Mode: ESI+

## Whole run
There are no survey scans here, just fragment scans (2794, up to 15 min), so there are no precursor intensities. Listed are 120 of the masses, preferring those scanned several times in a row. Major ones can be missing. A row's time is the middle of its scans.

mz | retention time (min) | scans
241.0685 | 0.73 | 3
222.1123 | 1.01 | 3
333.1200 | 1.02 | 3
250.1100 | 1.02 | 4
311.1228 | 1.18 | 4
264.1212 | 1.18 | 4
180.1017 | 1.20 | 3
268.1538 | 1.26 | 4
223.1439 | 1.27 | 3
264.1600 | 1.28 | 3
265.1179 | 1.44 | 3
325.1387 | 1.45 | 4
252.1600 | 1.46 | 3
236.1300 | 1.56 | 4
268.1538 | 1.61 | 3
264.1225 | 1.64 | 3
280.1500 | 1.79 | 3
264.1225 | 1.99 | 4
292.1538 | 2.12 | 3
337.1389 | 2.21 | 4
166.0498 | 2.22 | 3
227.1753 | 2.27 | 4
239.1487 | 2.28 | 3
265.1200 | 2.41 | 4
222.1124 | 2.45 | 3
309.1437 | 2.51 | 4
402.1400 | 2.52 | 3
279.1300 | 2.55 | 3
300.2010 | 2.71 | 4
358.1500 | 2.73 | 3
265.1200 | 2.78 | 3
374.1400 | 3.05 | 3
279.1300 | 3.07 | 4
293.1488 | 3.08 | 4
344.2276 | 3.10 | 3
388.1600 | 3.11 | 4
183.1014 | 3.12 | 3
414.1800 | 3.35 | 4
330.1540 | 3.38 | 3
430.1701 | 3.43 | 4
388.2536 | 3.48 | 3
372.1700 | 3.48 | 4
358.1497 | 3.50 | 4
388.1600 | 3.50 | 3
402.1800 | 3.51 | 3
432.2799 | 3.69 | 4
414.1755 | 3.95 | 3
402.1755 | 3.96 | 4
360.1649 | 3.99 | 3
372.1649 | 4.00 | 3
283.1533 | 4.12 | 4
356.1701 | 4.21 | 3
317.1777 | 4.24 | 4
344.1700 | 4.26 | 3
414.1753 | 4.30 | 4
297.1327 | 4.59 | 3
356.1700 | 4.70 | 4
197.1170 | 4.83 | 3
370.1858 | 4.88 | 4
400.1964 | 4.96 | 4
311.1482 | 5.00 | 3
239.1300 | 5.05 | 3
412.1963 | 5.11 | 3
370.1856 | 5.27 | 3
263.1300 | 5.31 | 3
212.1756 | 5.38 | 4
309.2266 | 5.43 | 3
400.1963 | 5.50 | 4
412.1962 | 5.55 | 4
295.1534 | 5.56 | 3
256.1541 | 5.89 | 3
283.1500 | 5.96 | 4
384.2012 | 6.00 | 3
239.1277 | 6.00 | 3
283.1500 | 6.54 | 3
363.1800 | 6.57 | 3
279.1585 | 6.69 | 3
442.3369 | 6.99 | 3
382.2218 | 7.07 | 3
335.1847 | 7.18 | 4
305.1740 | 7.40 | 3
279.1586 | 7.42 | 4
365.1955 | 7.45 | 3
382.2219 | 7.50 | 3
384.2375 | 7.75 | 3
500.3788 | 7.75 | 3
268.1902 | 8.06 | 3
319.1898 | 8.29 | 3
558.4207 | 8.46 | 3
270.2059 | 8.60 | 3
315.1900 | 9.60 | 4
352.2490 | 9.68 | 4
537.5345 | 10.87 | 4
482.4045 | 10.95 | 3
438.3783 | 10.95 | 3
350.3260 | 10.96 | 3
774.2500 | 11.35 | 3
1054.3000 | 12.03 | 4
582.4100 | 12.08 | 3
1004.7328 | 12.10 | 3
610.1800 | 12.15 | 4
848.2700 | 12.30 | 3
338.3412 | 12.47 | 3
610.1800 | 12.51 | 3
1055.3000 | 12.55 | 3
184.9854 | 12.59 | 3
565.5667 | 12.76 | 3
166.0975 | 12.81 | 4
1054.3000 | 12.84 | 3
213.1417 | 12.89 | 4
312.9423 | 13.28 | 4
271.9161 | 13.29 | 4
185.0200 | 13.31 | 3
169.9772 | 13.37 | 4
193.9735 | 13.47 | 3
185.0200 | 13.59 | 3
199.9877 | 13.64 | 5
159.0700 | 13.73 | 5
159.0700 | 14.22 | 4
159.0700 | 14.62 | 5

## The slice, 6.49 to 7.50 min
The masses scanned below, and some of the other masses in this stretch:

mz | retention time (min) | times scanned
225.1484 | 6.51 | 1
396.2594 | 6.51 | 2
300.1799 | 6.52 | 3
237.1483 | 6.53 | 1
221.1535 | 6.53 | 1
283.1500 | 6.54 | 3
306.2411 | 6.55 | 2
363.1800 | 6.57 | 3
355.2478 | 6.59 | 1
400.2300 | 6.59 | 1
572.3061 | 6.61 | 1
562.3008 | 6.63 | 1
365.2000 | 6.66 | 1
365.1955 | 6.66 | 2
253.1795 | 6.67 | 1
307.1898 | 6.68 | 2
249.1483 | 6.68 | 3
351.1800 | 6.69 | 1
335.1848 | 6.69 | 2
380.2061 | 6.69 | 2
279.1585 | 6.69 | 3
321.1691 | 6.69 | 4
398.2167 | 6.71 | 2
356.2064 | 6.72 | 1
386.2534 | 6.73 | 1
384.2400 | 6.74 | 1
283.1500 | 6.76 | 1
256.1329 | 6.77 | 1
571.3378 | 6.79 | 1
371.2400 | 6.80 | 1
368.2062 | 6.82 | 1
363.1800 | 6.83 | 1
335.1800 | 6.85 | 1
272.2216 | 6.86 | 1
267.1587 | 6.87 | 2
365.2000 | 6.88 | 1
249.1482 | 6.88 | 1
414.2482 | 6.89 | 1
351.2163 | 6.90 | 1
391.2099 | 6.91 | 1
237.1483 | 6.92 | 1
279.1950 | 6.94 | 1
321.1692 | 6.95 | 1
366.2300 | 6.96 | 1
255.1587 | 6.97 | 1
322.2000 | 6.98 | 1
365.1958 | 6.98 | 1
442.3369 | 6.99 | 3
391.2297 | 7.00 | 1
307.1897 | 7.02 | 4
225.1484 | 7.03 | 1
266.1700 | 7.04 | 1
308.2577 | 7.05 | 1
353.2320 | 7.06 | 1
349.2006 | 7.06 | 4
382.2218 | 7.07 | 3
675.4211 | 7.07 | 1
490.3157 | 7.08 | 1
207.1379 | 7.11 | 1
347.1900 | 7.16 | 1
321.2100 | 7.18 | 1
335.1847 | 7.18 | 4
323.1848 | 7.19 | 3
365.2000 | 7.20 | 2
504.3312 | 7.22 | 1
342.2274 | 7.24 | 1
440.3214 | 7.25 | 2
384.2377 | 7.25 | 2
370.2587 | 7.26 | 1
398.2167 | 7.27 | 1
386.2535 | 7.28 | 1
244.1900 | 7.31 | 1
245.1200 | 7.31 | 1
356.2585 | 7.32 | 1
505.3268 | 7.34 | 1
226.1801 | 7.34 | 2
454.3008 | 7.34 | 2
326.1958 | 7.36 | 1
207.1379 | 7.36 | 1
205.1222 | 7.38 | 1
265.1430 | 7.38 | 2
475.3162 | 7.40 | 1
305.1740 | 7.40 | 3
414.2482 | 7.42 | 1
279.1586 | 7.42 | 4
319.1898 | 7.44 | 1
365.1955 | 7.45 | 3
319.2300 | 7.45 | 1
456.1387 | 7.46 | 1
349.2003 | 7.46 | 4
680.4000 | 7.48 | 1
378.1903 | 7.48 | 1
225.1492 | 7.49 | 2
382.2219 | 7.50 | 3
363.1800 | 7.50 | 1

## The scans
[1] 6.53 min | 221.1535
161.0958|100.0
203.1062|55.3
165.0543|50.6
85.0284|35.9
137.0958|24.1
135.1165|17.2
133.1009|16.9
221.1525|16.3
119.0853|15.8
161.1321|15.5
The ion is C14H21O2+. Confidence 0.99.
Peak formulas, by exact mass: m/z 85.0284 C4H5O2+ | m/z 119.0853 C9H11+ | m/z 135.1165 C10H15+ (loss of C4H6O2) | m/z 137.0958 C9H13O+ (loss of C5H8O) | m/z 161.0958 C11H13O+ (loss of C3H8O) | m/z 161.1321 C12H17+ (loss of C2H4O2) | m/z 221.1525 precursor

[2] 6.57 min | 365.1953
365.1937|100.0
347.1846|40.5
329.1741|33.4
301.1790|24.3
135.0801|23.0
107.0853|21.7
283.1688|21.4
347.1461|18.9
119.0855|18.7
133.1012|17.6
The ion is C20H29O6+. Confidence 1.00.
Peak formulas, by exact mass: m/z 107.0853 C8H11+ | m/z 119.0855 C9H11+ | m/z 283.1688 C19H23O2+ | m/z 301.1790 C19H25O3+ (loss of CH2O2 + H2O) | m/z 329.1741 C20H25O4+ (loss of 2 H2O) | m/z 347.1846 C20H27O5+ (loss of H2O) | m/z 365.1937 precursor

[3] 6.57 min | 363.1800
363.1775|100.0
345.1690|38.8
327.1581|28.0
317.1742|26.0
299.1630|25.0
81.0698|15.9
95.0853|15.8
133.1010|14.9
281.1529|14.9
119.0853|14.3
The ion is C20H27O6+. Confidence 1.00.
Peak formulas, by exact mass: m/z 81.0698 C6H9+ | m/z 95.0853 C7H11+ | m/z 119.0853 C9H11+ | m/z 281.1529 C19H21O2+ | m/z 299.1630 C19H23O3+ (loss of CH2O2 + H2O) | m/z 317.1742 C19H25O4+ (loss of CH2O2) | m/z 327.1581 C20H23O4+ (loss of 2 H2O) | m/z 345.1690 C20H25O5+ (loss of H2O) | m/z 363.1775 precursor

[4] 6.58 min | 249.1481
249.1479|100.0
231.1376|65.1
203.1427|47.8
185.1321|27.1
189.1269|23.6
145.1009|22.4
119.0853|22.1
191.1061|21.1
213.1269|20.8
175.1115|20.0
The ion is C15H21O3+. Confidence 1.00. Class: Prenol lipids.
Peak formulas, by exact mass: m/z 119.0853 C9H11+ | m/z 175.1115 C12H15O+ (loss of C3H6O2) | m/z 185.1321 C14H17+ (loss of CH2O2 + H2O) | m/z 189.1269 C13H17O+ (loss of C2H4O2) | m/z 191.1061 C12H15O2+ (loss of C3H6O) | m/z 203.1427 C14H19O+ (loss of CH2O2) | m/z 213.1269 C15H17O+ (loss of 2 H2O) | m/z 231.1376 C15H19O2+ (loss of H2O) | m/z 249.1479 precursor

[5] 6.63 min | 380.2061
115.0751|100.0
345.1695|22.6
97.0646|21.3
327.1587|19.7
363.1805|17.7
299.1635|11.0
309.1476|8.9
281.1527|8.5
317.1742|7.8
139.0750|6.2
Ion C20H30NO6+, likely [M+NH4]+ of C20H26O6; structure open. Confidence 0.98.
Candidates for C20H26O6 [M+NH4]+, with the chance of each: Enmein, C=C1C(=O)C23CC1CCC2C12COC(O)C1C(C)(C)C(O)CC2OC3=O: 19% | CC1CC2OC(=O)C3(C)C(=O)CCC(C)(C23)C1(O)CCC1C=COC1=O: 4% | other: 77%
Peak formulas, by exact mass: m/z 97.0646 C6H9O+ | m/z 115.0751 C6H11O2+ | m/z 139.0750 C8H11O2+ | m/z 281.1527 C19H21O2+ | m/z 299.1635 C19H23O3+ | m/z 309.1476 C20H21O3+ | m/z 317.1742 C19H25O4+ (loss of CH5NO2) | m/z 327.1587 C20H23O4+ (loss of 2 H2O + NH3) | m/z 345.1695 C20H25O5+ (loss of H2O + NH3) | m/z 363.1805 C20H27O6+ (loss of NH3)

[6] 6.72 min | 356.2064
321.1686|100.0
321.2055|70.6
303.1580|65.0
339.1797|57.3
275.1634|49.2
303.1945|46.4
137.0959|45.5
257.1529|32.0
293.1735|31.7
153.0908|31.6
Ion C18H30NO6+, likely [M+NH4]+ of C18H26O6; structure open. Confidence 0.98.
Peak formulas, by exact mass: m/z 137.0959 C9H13O+ | m/z 153.0908 C9H13O2+ | m/z 257.1529 C17H21O2+ | m/z 275.1634 C17H23O3+ | m/z 293.1735 C17H25O4+ (loss of CH5NO2) | m/z 303.1580 C18H23O4+ (loss of 2 H2O + NH3) | m/z 321.1686 C18H25O5+ (loss of H2O + NH3) | m/z 339.1797 C18H27O6+ (loss of NH3)

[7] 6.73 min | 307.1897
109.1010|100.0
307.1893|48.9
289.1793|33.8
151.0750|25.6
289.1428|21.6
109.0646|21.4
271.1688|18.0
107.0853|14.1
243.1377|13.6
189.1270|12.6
The ion is C18H27O4+. Confidence 0.99.
Peak formulas, by exact mass: m/z 107.0853 C8H11+ | m/z 109.0646 C7H9O+ | m/z 109.1010 C8H13+ | m/z 151.0750 C9H11O2+ | m/z 189.1270 C13H17O+ | m/z 243.1377 C16H19O2+ | m/z 271.1688 C18H23O2+ (loss of 2 H2O) | m/z 289.1793 C18H25O3+ (loss of H2O) | m/z 307.1893 precursor

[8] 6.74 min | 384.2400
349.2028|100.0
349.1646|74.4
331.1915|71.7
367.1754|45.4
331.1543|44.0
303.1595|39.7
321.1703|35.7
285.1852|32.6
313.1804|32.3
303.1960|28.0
Mass differences fit H2O + NH3 to 349.2028.

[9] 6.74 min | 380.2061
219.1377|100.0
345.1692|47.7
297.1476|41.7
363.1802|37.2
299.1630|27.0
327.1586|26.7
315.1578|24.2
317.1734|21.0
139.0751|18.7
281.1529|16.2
Ion C20H30NO6+, likely [M+NH4]+ of C20H26O6; structure open. Confidence 1.00.
Peak formulas, by exact mass: m/z 139.0751 C8H11O2+ | m/z 219.1377 C14H19O2+ | m/z 281.1529 C19H21O2+ | m/z 297.1476 C19H21O3+ | m/z 299.1630 C19H23O3+ | m/z 315.1578 C19H23O4+ | m/z 317.1734 C19H25O4+ (loss of CH5NO2) | m/z 327.1586 C20H23O4+ (loss of 2 H2O + NH3) | m/z 345.1692 C20H25O5+ (loss of H2O + NH3) | m/z 363.1802 C20H27O6+ (loss of NH3)

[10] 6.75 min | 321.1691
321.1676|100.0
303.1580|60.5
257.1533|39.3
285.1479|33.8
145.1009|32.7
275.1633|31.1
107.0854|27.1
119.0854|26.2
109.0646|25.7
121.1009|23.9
The ion is C18H25O5+. Confidence 0.99.
Peak formulas, by exact mass: m/z 107.0854 C8H11+ | m/z 109.0646 C7H9O+ | m/z 119.0854 C9H11+ | m/z 257.1533 C17H21O2+ (loss of CH2O2 + H2O) | m/z 275.1633 C17H23O3+ (loss of CH2O2) | m/z 285.1479 C18H21O3+ (loss of 2 H2O) | m/z 303.1580 C18H23O4+ (loss of H2O) | m/z 321.1676 precursor

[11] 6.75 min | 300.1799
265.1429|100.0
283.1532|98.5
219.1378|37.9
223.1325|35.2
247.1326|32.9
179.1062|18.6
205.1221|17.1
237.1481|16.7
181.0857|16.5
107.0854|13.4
Ion C15H26NO5+, likely [M+NH4]+ of C15H22O5; structure open. Confidence 0.96.
Peak formulas, by exact mass: m/z 107.0854 C8H11+ | m/z 179.1062 C11H15O2+ | m/z 181.0857 C10H13O3+ | m/z 205.1221 C13H17O2+ | m/z 219.1378 C14H19O2+ | m/z 223.1325 C13H19O3+ (loss of C2H7NO2) | m/z 237.1481 C14H21O3+ (loss of CH5NO2) | m/z 247.1326 C15H19O3+ (loss of 2 H2O + NH3) | m/z 265.1429 C15H21O4+ (loss of H2O + NH3) | m/z 283.1532 C15H23O5+ (loss of NH3)

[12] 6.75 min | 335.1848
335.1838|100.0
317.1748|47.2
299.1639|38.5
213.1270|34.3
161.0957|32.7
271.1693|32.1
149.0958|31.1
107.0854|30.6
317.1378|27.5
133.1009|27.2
The ion is C19H27O5+. Confidence 0.98.
Peak formulas, by exact mass: m/z 107.0854 C8H11+ | m/z 149.0958 C10H13O+ | m/z 161.0957 C11H13O+ | m/z 213.1270 C15H17O+ | m/z 271.1693 C18H23O2+ (loss of CH2O2 + H2O) | m/z 299.1639 C19H23O3+ (loss of 2 H2O) | m/z 317.1748 C19H25O4+ (loss of H2O) | m/z 335.1838 precursor

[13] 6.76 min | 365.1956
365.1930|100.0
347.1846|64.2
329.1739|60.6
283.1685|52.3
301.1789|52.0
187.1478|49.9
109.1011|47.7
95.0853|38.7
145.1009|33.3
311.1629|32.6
Ion C20H29O6+, likely [M+H]+ of C20H28O6; structure open. Confidence 0.93.
Peak formulas, by exact mass: m/z 95.0853 C7H11+ | m/z 109.1011 C8H13+ | m/z 187.1478 C14H19+ | m/z 283.1685 C19H23O2+ | m/z 301.1789 C19H25O3+ (loss of CH2O2 + H2O) | m/z 311.1629 C20H23O3+ (loss of 3 H2O) | m/z 329.1739 C20H25O4+ (loss of 2 H2O) | m/z 347.1846 C20H27O5+ (loss of H2O) | m/z 365.1930 precursor

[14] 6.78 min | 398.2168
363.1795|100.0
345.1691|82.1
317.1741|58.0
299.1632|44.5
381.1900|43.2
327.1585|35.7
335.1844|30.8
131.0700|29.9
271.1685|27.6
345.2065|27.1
Ion C20H32NO7+, likely [M+NH4]+ of C20H28O7; structure open. Confidence 0.94.
Peak formulas, by exact mass: m/z 131.0700 C6H11O3+ | m/z 271.1685 C18H23O2+ | m/z 299.1632 C19H23O3+ | m/z 317.1741 C19H25O4+ | m/z 327.1585 C20H23O4+ | m/z 335.1844 C19H27O5+ (loss of CH5NO2) | m/z 345.1691 C20H25O5+ (loss of 2 H2O + NH3) | m/z 363.1795 C20H27O6+ (loss of H2O + NH3) | m/z 381.1900 C20H29O7+ (loss of NH3)

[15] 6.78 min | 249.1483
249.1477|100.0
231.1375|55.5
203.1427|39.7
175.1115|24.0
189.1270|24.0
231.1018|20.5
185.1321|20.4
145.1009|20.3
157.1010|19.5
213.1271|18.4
The ion is C15H21O3+. Confidence 1.00. Class: Prenol lipids.
Peak formulas, by exact mass: m/z 157.1010 C12H13+ (loss of C3H8O3) | m/z 175.1115 C12H15O+ (loss of C3H6O2) | m/z 185.1321 C14H17+ (loss of CH2O2 + H2O) | m/z 189.1270 C13H17O+ (loss of C2H4O2) | m/z 203.1427 C14H19O+ (loss of CH2O2) | m/z 213.1271 C15H17O+ (loss of 2 H2O) | m/z 231.1375 C15H19O2+ (loss of H2O) | m/z 249.1477 precursor

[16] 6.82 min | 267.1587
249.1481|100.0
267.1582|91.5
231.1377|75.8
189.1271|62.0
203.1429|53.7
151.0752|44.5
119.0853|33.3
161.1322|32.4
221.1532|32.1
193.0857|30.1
The ion is C15H23O4+. Confidence 1.00.
Peak formulas, by exact mass: m/z 119.0853 C9H11+ | m/z 151.0752 C9H11O2+ | m/z 161.1322 C12H17+ | m/z 189.1271 C13H17O+ (loss of C2H6O3) | m/z 193.0857 C11H13O3+ (loss of C4H10O) | m/z 203.1429 C14H19O+ (loss of CH2O2 + H2O) | m/z 221.1532 C14H21O2+ (loss of CH2O2) | m/z 231.1377 C15H19O2+ (loss of 2 H2O) | m/z 249.1481 C15H21O3+ (loss of H2O) | m/z 267.1582 precursor

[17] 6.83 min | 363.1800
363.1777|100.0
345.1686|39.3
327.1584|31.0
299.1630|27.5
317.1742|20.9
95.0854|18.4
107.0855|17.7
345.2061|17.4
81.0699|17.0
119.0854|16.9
The ion is C20H27O6+. Confidence 1.00.
Peak formulas, by exact mass: m/z 81.0699 C6H9+ | m/z 95.0854 C7H11+ | m/z 107.0855 C8H11+ | m/z 119.0854 C9H11+ | m/z 299.1630 C19H23O3+ (loss of CH2O2 + H2O) | m/z 317.1742 C19H25O4+ (loss of CH2O2) | m/z 327.1584 C20H23O4+ (loss of 2 H2O) | m/z 345.1686 C20H25O5+ (loss of H2O) | m/z 363.1777 precursor

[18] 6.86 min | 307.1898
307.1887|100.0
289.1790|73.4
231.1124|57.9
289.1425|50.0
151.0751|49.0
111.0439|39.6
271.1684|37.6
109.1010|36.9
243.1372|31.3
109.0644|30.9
The ion is C18H27O4+. Confidence 1.00.
Peak formulas, by exact mass: m/z 109.0644 C7H9O+ | m/z 109.1010 C8H13+ | m/z 111.0439 C6H7O2+ | m/z 151.0751 C9H11O2+ | m/z 243.1372 C16H19O2+ | m/z 271.1684 C18H23O2+ (loss of 2 H2O) | m/z 289.1790 C18H25O3+ (loss of H2O) | m/z 307.1887 precursor

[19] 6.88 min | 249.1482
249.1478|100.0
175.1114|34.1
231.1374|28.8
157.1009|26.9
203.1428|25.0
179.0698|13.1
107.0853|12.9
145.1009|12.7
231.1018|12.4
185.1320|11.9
The ion is C15H21O3+. Confidence 1.00. Class: Prenol lipids.
Peak formulas, by exact mass: m/z 107.0853 C8H11+ | m/z 157.1009 C12H13+ (loss of C3H8O3) | m/z 175.1114 C12H15O+ (loss of C3H6O2) | m/z 179.0698 C10H11O3+ (loss of C5H10) | m/z 185.1320 C14H17+ (loss of CH2O2 + H2O) | m/z 203.1428 C14H19O+ (loss of CH2O2) | m/z 231.1374 C15H19O2+ (loss of H2O) | m/z 249.1478 precursor

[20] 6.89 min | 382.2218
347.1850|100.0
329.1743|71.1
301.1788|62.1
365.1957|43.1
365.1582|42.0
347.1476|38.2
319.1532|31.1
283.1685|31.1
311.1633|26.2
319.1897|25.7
Ion C20H32NO6+, likely [M+NH4]+ of C20H28O6; structure open. Confidence 0.97.
Peak formulas, by exact mass: m/z 283.1685 C19H23O2+ | m/z 301.1788 C19H25O3+ | m/z 311.1633 C20H23O3+ | m/z 319.1532 C18H23O5+ | m/z 319.1897 C19H27O4+ (loss of CH5NO2) | m/z 329.1743 C20H25O4+ (loss of 2 H2O + NH3) | m/z 347.1850 C20H27O5+ (loss of H2O + NH3) | m/z 365.1957 C20H29O6+ (loss of NH3)

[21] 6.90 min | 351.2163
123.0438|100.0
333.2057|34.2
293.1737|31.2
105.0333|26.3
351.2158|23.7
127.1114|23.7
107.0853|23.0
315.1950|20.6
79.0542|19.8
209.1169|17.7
The ion is C20H31O5+. Confidence 1.00.
Peak formulas, by exact mass: m/z 79.0542 C6H7+ | m/z 105.0333 C7H5O+ | m/z 107.0853 C8H11+ | m/z 123.0438 C7H7O2+ | m/z 127.1114 C8H15O+ | m/z 209.1169 C12H17O3+ | m/z 293.1737 C17H25O4+ (loss of C3H6O) | m/z 315.1950 C20H27O3+ (loss of 2 H2O) | m/z 333.2057 C20H29O4+ (loss of H2O) | m/z 351.2158 precursor

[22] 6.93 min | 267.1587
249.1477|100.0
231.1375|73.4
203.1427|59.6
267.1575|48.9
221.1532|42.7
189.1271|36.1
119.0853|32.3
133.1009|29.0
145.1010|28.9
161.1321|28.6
The ion is C15H23O4+. Confidence 1.00. Class: Prenol lipids.
Peak formulas, by exact mass: m/z 119.0853 C9H11+ | m/z 161.1321 C12H17+ | m/z 189.1271 C13H17O+ (loss of C2H6O3) | m/z 203.1427 C14H19O+ (loss of CH2O2 + H2O) | m/z 221.1532 C14H21O2+ (loss of CH2O2) | m/z 231.1375 C15H19O2+ (loss of 2 H2O) | m/z 249.1477 C15H21O3+ (loss of H2O) | m/z 267.1575 precursor

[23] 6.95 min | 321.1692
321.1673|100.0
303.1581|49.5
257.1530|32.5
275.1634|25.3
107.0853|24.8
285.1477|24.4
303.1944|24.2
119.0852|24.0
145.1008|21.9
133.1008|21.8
Ion C18H25O5+, likely [M+H]+ of C18H24O5; structure open. Confidence 0.90.
Peak formulas, by exact mass: m/z 107.0853 C8H11+ | m/z 119.0852 C9H11+ | m/z 257.1530 C17H21O2+ (loss of CH2O2 + H2O) | m/z 275.1634 C17H23O3+ (loss of CH2O2) | m/z 285.1477 C18H21O3+ (loss of 2 H2O) | m/z 303.1581 C18H23O4+ (loss of H2O) | m/z 321.1673 precursor

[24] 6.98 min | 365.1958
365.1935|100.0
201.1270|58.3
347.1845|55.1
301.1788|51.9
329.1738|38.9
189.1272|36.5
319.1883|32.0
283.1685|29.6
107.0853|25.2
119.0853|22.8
Ion C20H29O6+, likely [M+H]+ of C20H28O6; structure open. Confidence 0.90.
Peak formulas, by exact mass: m/z 107.0853 C8H11+ | m/z 119.0853 C9H11+ | m/z 189.1272 C13H17O+ | m/z 201.1270 C14H17O+ | m/z 283.1685 C19H23O2+ | m/z 301.1788 C19H25O3+ (loss of CH2O2 + H2O) | m/z 329.1738 C20H25O4+ (loss of 2 H2O) | m/z 347.1845 C20H27O5+ (loss of H2O) | m/z 365.1935 precursor

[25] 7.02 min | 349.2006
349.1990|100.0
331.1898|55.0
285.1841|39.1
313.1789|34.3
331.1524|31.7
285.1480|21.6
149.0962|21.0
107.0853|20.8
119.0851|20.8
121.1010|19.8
The ion is C20H29O5+. Confidence 1.00.
Peak formulas, by exact mass: m/z 107.0853 C8H11+ | m/z 119.0851 C9H11+ | m/z 149.0962 C10H13O+ | m/z 285.1480 C18H21O3+ | m/z 285.1841 C19H25O2+ (loss of CH2O2 + H2O) | m/z 313.1789 C20H25O3+ (loss of 2 H2O) | m/z 331.1898 C20H27O4+ (loss of H2O) | m/z 349.1990 precursor

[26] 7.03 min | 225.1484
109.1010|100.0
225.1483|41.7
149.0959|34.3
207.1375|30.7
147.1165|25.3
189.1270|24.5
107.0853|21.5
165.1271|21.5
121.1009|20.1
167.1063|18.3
Ion C13H21O3+, likely [M+H]+ of C13H20O3; structure open. Confidence 0.90.
Peak formulas, by exact mass: m/z 107.0853 C8H11+ | m/z 109.1010 C8H13+ | m/z 147.1165 C11H15+ (loss of C2H6O3) | m/z 149.0959 C10H13O+ (loss of C3H8O2) | m/z 165.1271 C11H17O+ (loss of C2H4O2) | m/z 167.1063 C10H15O2+ (loss of C3H6O) | m/z 189.1270 C13H17O+ (loss of 2 H2O) | m/z 207.1375 C13H19O2+ (loss of H2O) | m/z 225.1483 precursor

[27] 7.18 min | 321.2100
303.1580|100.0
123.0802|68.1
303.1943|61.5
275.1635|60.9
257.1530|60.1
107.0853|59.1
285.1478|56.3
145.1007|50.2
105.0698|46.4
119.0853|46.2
By mass alone: 119.0853 C9H11+, 107.0853 C8H11+, 105.0698 C8H9+.

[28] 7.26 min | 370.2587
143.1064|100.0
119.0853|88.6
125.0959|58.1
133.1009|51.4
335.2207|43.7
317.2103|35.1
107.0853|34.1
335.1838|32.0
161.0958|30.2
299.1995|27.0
Ion C20H36NO5+, likely [M+NH4]+ of C20H32O5; structure open. Confidence 0.95.
Peak formulas, by exact mass: m/z 107.0853 C8H11+ | m/z 119.0853 C9H11+ | m/z 125.0959 C8H13O+ | m/z 143.1064 C8H15O2+ | m/z 161.0958 C11H13O+ | m/z 299.1995 C20H27O2+ | m/z 317.2103 C20H29O3+ (loss of 2 H2O + NH3) | m/z 335.2207 C20H31O4+ (loss of H2O + NH3)

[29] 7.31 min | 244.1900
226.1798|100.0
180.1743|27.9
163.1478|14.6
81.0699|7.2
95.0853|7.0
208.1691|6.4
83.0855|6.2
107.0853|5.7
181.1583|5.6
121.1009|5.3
Ion C13H26NO3+, likely [M+H]+ of C13H25NO3; structure open. Confidence 0.99.
Candidates for C13H25NO3 [M+H]+, with the chance of each: 13-amino-13-oxotridecanoic acid, NC(=O)CCCCCCCCCCCC(=O)O (in silico): 21% | other: 79%
Peak formulas, by exact mass: m/z 81.0699 C6H9+ | m/z 83.0855 C6H11+ | m/z 95.0853 C7H11+ | m/z 107.0853 C8H11+ | m/z 163.1478 C12H19+ | m/z 180.1743 C12H22N+ (loss of CH2O2 + H2O) | m/z 181.1583 C12H21O+ (loss of CH5NO2) | m/z 208.1691 C13H22NO+ (loss of 2 H2O) | m/z 226.1798 C13H24NO2+ (loss of H2O)

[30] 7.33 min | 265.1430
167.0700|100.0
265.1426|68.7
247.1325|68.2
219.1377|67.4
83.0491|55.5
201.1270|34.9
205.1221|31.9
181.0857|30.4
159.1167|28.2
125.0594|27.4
The ion is C15H21O4+. Confidence 1.00.
Peak formulas, by exact mass: m/z 83.0491 C5H7O+ | m/z 125.0594 C7H9O2+ | m/z 167.0700 C9H11O3+ (loss of C6H10O) | m/z 181.0857 C10H13O3+ (loss of C5H8O) | m/z 201.1270 C14H17O+ (loss of CH2O2 + H2O) | m/z 205.1221 C13H17O2+ (loss of C2H4O2) | m/z 219.1377 C14H19O2+ (loss of CH2O2) | m/z 247.1325 C15H19O3+ (loss of H2O) | m/z 265.1426 precursor

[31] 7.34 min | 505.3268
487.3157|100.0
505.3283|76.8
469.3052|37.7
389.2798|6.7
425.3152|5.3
The ion is C28H45N2O6+. Confidence 0.97.
Peak formulas, by exact mass: m/z 389.2798 C23H37N2O3+ | m/z 425.3152 C27H41N2O2+ (loss of CH4O4) | m/z 469.3052 C28H41N2O4+ (loss of 2 H2O) | m/z 487.3157 C28H43N2O5+ (loss of H2O) | m/z 505.3283 precursor

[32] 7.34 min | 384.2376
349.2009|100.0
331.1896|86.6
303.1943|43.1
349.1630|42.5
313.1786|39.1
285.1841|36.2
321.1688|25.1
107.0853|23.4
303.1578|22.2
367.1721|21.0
Ion C20H34NO6+, likely [M+NH4]+ of C20H30O6; structure open. Confidence 0.99.
Peak formulas, by exact mass: m/z 107.0853 C8H11+ | m/z 285.1841 C19H25O2+ | m/z 303.1578 C18H23O4+ | m/z 303.1943 C19H27O3+ | m/z 313.1786 C20H25O3+ | m/z 321.1688 C18H25O5+ | m/z 331.1896 C20H27O4+ (loss of 2 H2O + NH3) | m/z 349.2009 C20H29O5+ (loss of H2O + NH3)

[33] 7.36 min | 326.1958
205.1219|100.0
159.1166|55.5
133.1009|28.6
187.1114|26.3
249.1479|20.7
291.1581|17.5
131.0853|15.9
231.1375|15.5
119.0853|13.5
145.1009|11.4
The ion is C17H28NO5+. Confidence 1.00.
Peak formulas, by exact mass: m/z 119.0853 C9H11+ | m/z 131.0853 C10H11+ | m/z 205.1219 C13H17O2+ | m/z 231.1375 C15H19O2+ | m/z 249.1479 C15H21O3+ (loss of C2H7NO2) | m/z 291.1581 C17H23O4+ (loss of H2O + NH3)

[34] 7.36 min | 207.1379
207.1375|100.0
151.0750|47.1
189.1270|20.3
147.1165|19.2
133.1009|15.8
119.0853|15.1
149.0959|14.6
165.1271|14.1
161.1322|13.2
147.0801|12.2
The ion is C13H19O2+. Confidence 1.00.
Peak formulas, by exact mass: m/z 119.0853 C9H11+ (loss of C4H8O2) | m/z 147.0801 C10H11O+ (loss of C3H8O) | m/z 147.1165 C11H15+ (loss of C2H4O2) | m/z 149.0959 C10H13O+ (loss of C3H6O) | m/z 151.0750 C9H11O2+ (loss of C4H8) | m/z 161.1322 C12H17+ (loss of CH2O2) | m/z 165.1271 C11H17O+ (loss of C2H2O) | m/z 189.1270 C13H17O+ (loss of H2O) | m/z 207.1375 precursor

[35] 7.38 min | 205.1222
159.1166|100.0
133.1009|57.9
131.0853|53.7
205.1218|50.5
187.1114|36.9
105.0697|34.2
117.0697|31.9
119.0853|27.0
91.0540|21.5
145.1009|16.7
The ion is C13H17O2+. Confidence 1.00.
Peak formulas, by exact mass: m/z 91.0540 C7H7+ | m/z 105.0697 C8H9+ | m/z 117.0697 C9H9+ (loss of C4H8O2) | m/z 119.0853 C9H11+ (loss of C4H6O2) | m/z 131.0853 C10H11+ (loss of C3H6O2) | m/z 187.1114 C13H15O+ (loss of H2O) | m/z 205.1218 precursor

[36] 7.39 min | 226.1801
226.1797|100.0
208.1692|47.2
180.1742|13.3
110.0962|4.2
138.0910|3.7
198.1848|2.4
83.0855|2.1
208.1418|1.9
Comes out with scan 29, and together they fit one molecule, C13H25NO3, as [M+H]+ there and [M+H-H2O]+ here. That would make the ion C13H24NO2+.
Peak formulas, by exact mass: m/z 83.0855 C6H11+ | m/z 110.0962 C7H12N+ | m/z 138.0910 C8H12NO+ (loss of C5H12O) | m/z 180.1742 C12H22N+ (loss of CH2O2) | m/z 198.1848 C12H24NO+ (loss of CO) | m/z 208.1692 C13H22NO+ (loss of H2O) | m/z 226.1797 precursor

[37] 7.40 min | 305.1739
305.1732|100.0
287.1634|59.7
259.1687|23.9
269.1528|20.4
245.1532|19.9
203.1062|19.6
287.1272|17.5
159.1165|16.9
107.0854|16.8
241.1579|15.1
The ion is C18H25O4+. Confidence 1.00.
Peak formulas, by exact mass: m/z 107.0854 C8H11+ | m/z 203.1062 C13H15O2+ | m/z 241.1579 C17H21O+ (loss of CH2O2 + H2O) | m/z 245.1532 C16H21O2+ (loss of C2H4O2) | m/z 259.1687 C17H23O2+ (loss of CH2O2) | m/z 269.1528 C18H21O2+ (loss of 2 H2O) | m/z 287.1634 C18H23O3+ (loss of H2O) | m/z 305.1732 precursor

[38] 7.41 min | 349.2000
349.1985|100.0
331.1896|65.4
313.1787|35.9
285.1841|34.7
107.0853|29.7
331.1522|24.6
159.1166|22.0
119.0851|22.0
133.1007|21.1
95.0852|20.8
The ion is C20H29O5+. Confidence 1.00.
Peak formulas, by exact mass: m/z 95.0852 C7H11+ | m/z 107.0853 C8H11+ | m/z 119.0851 C9H11+ | m/z 285.1841 C19H25O2+ (loss of CH2O2 + H2O) | m/z 313.1787 C20H25O3+ (loss of 2 H2O) | m/z 331.1896 C20H27O4+ (loss of H2O) | m/z 349.1985 precursor

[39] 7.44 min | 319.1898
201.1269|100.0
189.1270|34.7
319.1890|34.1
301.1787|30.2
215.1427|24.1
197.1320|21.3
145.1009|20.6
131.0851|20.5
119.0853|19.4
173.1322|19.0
The ion is C19H27O4+. Confidence 1.00.
Peak formulas, by exact mass: m/z 119.0853 C9H11+ | m/z 131.0851 C10H11+ | m/z 173.1322 C13H17+ | m/z 189.1270 C13H17O+ | m/z 197.1320 C15H17+ | m/z 201.1269 C14H17O+ | m/z 215.1427 C15H19O+ | m/z 301.1787 C19H25O3+ (loss of H2O) | m/z 319.1890 precursor

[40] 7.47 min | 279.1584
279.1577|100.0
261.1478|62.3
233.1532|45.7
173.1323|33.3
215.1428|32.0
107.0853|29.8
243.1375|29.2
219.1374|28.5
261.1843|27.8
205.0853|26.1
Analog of parthenolide (C=C1C(=O)OC2C1CCC(C)=CCCC1(C)OC21); mass difference +30.0106, +CH2O. Formula C16H22O4, [M+H]+. The scaffold is a hypothesis.
Peak formulas, by exact mass: m/z 107.0853 C8H11+ | m/z 205.0853 C12H13O3+ (loss of C4H10O) | m/z 215.1428 C15H19O+ (loss of CH2O2 + H2O) | m/z 219.1374 C14H19O2+ (loss of C2H4O2) | m/z 233.1532 C15H21O2+ (loss of CH2O2) | m/z 243.1375 C16H19O2+ (loss of 2 H2O) | m/z 261.1478 C16H21O3+ (loss of H2O) | m/z 279.1577 precursor

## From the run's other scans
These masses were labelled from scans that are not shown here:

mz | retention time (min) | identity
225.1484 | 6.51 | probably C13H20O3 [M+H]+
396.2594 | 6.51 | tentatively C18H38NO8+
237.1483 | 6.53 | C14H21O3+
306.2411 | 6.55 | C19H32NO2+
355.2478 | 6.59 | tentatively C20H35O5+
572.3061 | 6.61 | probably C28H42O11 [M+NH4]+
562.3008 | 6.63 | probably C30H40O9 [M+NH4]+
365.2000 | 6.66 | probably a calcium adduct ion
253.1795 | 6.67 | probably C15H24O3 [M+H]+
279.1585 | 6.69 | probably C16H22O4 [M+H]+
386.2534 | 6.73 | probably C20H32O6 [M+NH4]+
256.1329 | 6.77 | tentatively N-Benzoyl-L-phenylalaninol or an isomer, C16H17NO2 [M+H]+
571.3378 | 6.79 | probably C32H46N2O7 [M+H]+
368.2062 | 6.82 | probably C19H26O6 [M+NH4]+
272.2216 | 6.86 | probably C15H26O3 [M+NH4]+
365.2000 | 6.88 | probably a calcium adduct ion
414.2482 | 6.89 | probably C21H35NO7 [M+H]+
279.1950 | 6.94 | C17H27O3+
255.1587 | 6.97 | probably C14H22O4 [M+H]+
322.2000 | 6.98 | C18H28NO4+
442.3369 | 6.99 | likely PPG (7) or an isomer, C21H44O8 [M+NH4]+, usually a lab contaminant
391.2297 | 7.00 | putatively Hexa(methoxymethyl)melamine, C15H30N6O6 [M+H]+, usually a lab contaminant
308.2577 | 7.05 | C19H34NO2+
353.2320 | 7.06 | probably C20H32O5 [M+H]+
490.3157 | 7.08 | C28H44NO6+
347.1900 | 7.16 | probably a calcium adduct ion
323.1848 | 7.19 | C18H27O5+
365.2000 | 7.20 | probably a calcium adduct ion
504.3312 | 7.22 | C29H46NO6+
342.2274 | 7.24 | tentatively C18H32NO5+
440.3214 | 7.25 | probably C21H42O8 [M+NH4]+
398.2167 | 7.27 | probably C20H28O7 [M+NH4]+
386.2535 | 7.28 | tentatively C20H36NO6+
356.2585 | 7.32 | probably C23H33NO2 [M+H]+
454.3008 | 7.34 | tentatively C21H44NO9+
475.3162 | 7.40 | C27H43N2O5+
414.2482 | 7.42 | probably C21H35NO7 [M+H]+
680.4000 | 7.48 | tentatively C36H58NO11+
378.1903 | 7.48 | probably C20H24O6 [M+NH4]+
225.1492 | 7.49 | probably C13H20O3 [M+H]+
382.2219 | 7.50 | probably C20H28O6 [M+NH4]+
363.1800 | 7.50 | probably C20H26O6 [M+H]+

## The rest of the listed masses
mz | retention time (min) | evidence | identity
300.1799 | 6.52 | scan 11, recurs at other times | probably C15H22O5 [M+NH4]+ (perhaps background, or a peak's tail)
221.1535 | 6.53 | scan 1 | C14H21O2+
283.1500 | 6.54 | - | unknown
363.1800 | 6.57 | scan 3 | C20H27O6+
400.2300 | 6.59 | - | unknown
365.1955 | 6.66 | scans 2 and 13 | probably C20H28O6 [M+H]+
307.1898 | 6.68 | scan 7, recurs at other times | C18H27O4+ (perhaps background, or a peak's tail)
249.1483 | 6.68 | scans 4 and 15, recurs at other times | C15H21O3+ (perhaps background, or a peak's tail)
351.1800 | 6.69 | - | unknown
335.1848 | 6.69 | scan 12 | C19H27O5+
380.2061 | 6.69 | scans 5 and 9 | probably C20H26O6 [M+NH4]+
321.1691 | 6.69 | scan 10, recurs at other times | C18H25O5+ (perhaps background, or a peak's tail)
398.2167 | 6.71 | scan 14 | probably C20H28O7 [M+NH4]+
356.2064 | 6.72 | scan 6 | probably C18H26O6 [M+NH4]+
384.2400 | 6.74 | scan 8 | unknown
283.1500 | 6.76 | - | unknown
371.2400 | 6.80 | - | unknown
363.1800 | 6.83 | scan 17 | C20H27O6+
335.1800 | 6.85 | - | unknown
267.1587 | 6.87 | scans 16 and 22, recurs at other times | C15H23O4+ (perhaps background, or a peak's tail)
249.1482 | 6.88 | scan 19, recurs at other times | C15H21O3+ (perhaps background, or a peak's tail)
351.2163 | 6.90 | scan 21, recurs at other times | C20H31O5+ (perhaps background, or a peak's tail)
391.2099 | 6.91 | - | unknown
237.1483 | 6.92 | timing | probably [M+H-H2O]+ of the molecule that gives 255.1587 (C14H22O4)
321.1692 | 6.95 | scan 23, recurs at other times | probably C18H24O5 [M+H]+ (perhaps background, or a peak's tail)
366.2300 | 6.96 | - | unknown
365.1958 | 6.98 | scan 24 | probably C20H28O6 [M+H]+
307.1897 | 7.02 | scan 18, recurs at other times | C18H27O4+ (perhaps background, or a peak's tail)
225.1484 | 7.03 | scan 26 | probably C13H20O3 [M+H]+
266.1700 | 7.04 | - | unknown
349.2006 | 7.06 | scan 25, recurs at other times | C20H29O5+ (perhaps background, or a peak's tail)
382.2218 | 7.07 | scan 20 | probably C20H28O6 [M+NH4]+
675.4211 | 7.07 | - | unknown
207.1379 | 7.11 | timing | probably [M+H-H2O]+ of the molecule that gives 225.1484 (C13H20O3)
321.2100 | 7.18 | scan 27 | unknown
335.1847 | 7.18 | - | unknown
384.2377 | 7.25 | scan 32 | probably C20H30O6 [M+NH4]+
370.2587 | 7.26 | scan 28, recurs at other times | probably C20H32O5 [M+NH4]+ (perhaps background, or a peak's tail)
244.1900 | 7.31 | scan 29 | probably C13H25NO3 [M+H]+
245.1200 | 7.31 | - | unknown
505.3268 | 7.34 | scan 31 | C28H45N2O6+
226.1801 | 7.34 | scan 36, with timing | probably [M+H-H2O]+ of the molecule that gives 244.1900 (C13H25NO3)
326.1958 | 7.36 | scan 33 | C17H28NO5+
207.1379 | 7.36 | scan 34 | C13H19O2+
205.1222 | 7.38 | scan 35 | C13H17O2+
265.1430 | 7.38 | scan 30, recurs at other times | C15H21O4+ (perhaps background, or a peak's tail)
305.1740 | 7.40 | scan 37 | C18H25O4+
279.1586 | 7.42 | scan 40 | probably C16H22O4 [M+H]+
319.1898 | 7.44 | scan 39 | C19H27O4+
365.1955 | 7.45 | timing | probably [M+H]+ of the molecule that gives 382.2219 (C20H28O6)
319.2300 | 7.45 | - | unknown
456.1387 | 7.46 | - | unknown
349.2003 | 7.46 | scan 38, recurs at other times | C20H29O5+ (perhaps background, or a peak's tail)

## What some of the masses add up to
- At 6.97 min, 2 masses probably come from one molecule, C14H22O4: 255.1587 [M+H]+ and 237.1483 [M+H-H2O]+.
- At 7.03 min, 2 masses probably come from one molecule, C13H20O3: 225.1484 [M+H]+ and 207.1379 [M+H-H2O]+.
- At 7.31 min, 2 masses probably come from one molecule, C13H25NO3: 244.1900 [M+H]+ and 226.1801 [M+H-H2O]+.
- At 7.50 min, 2 masses probably come from one molecule, C20H28O6: 382.2219 [M+NH4]+ and 365.1955 [M+H]+.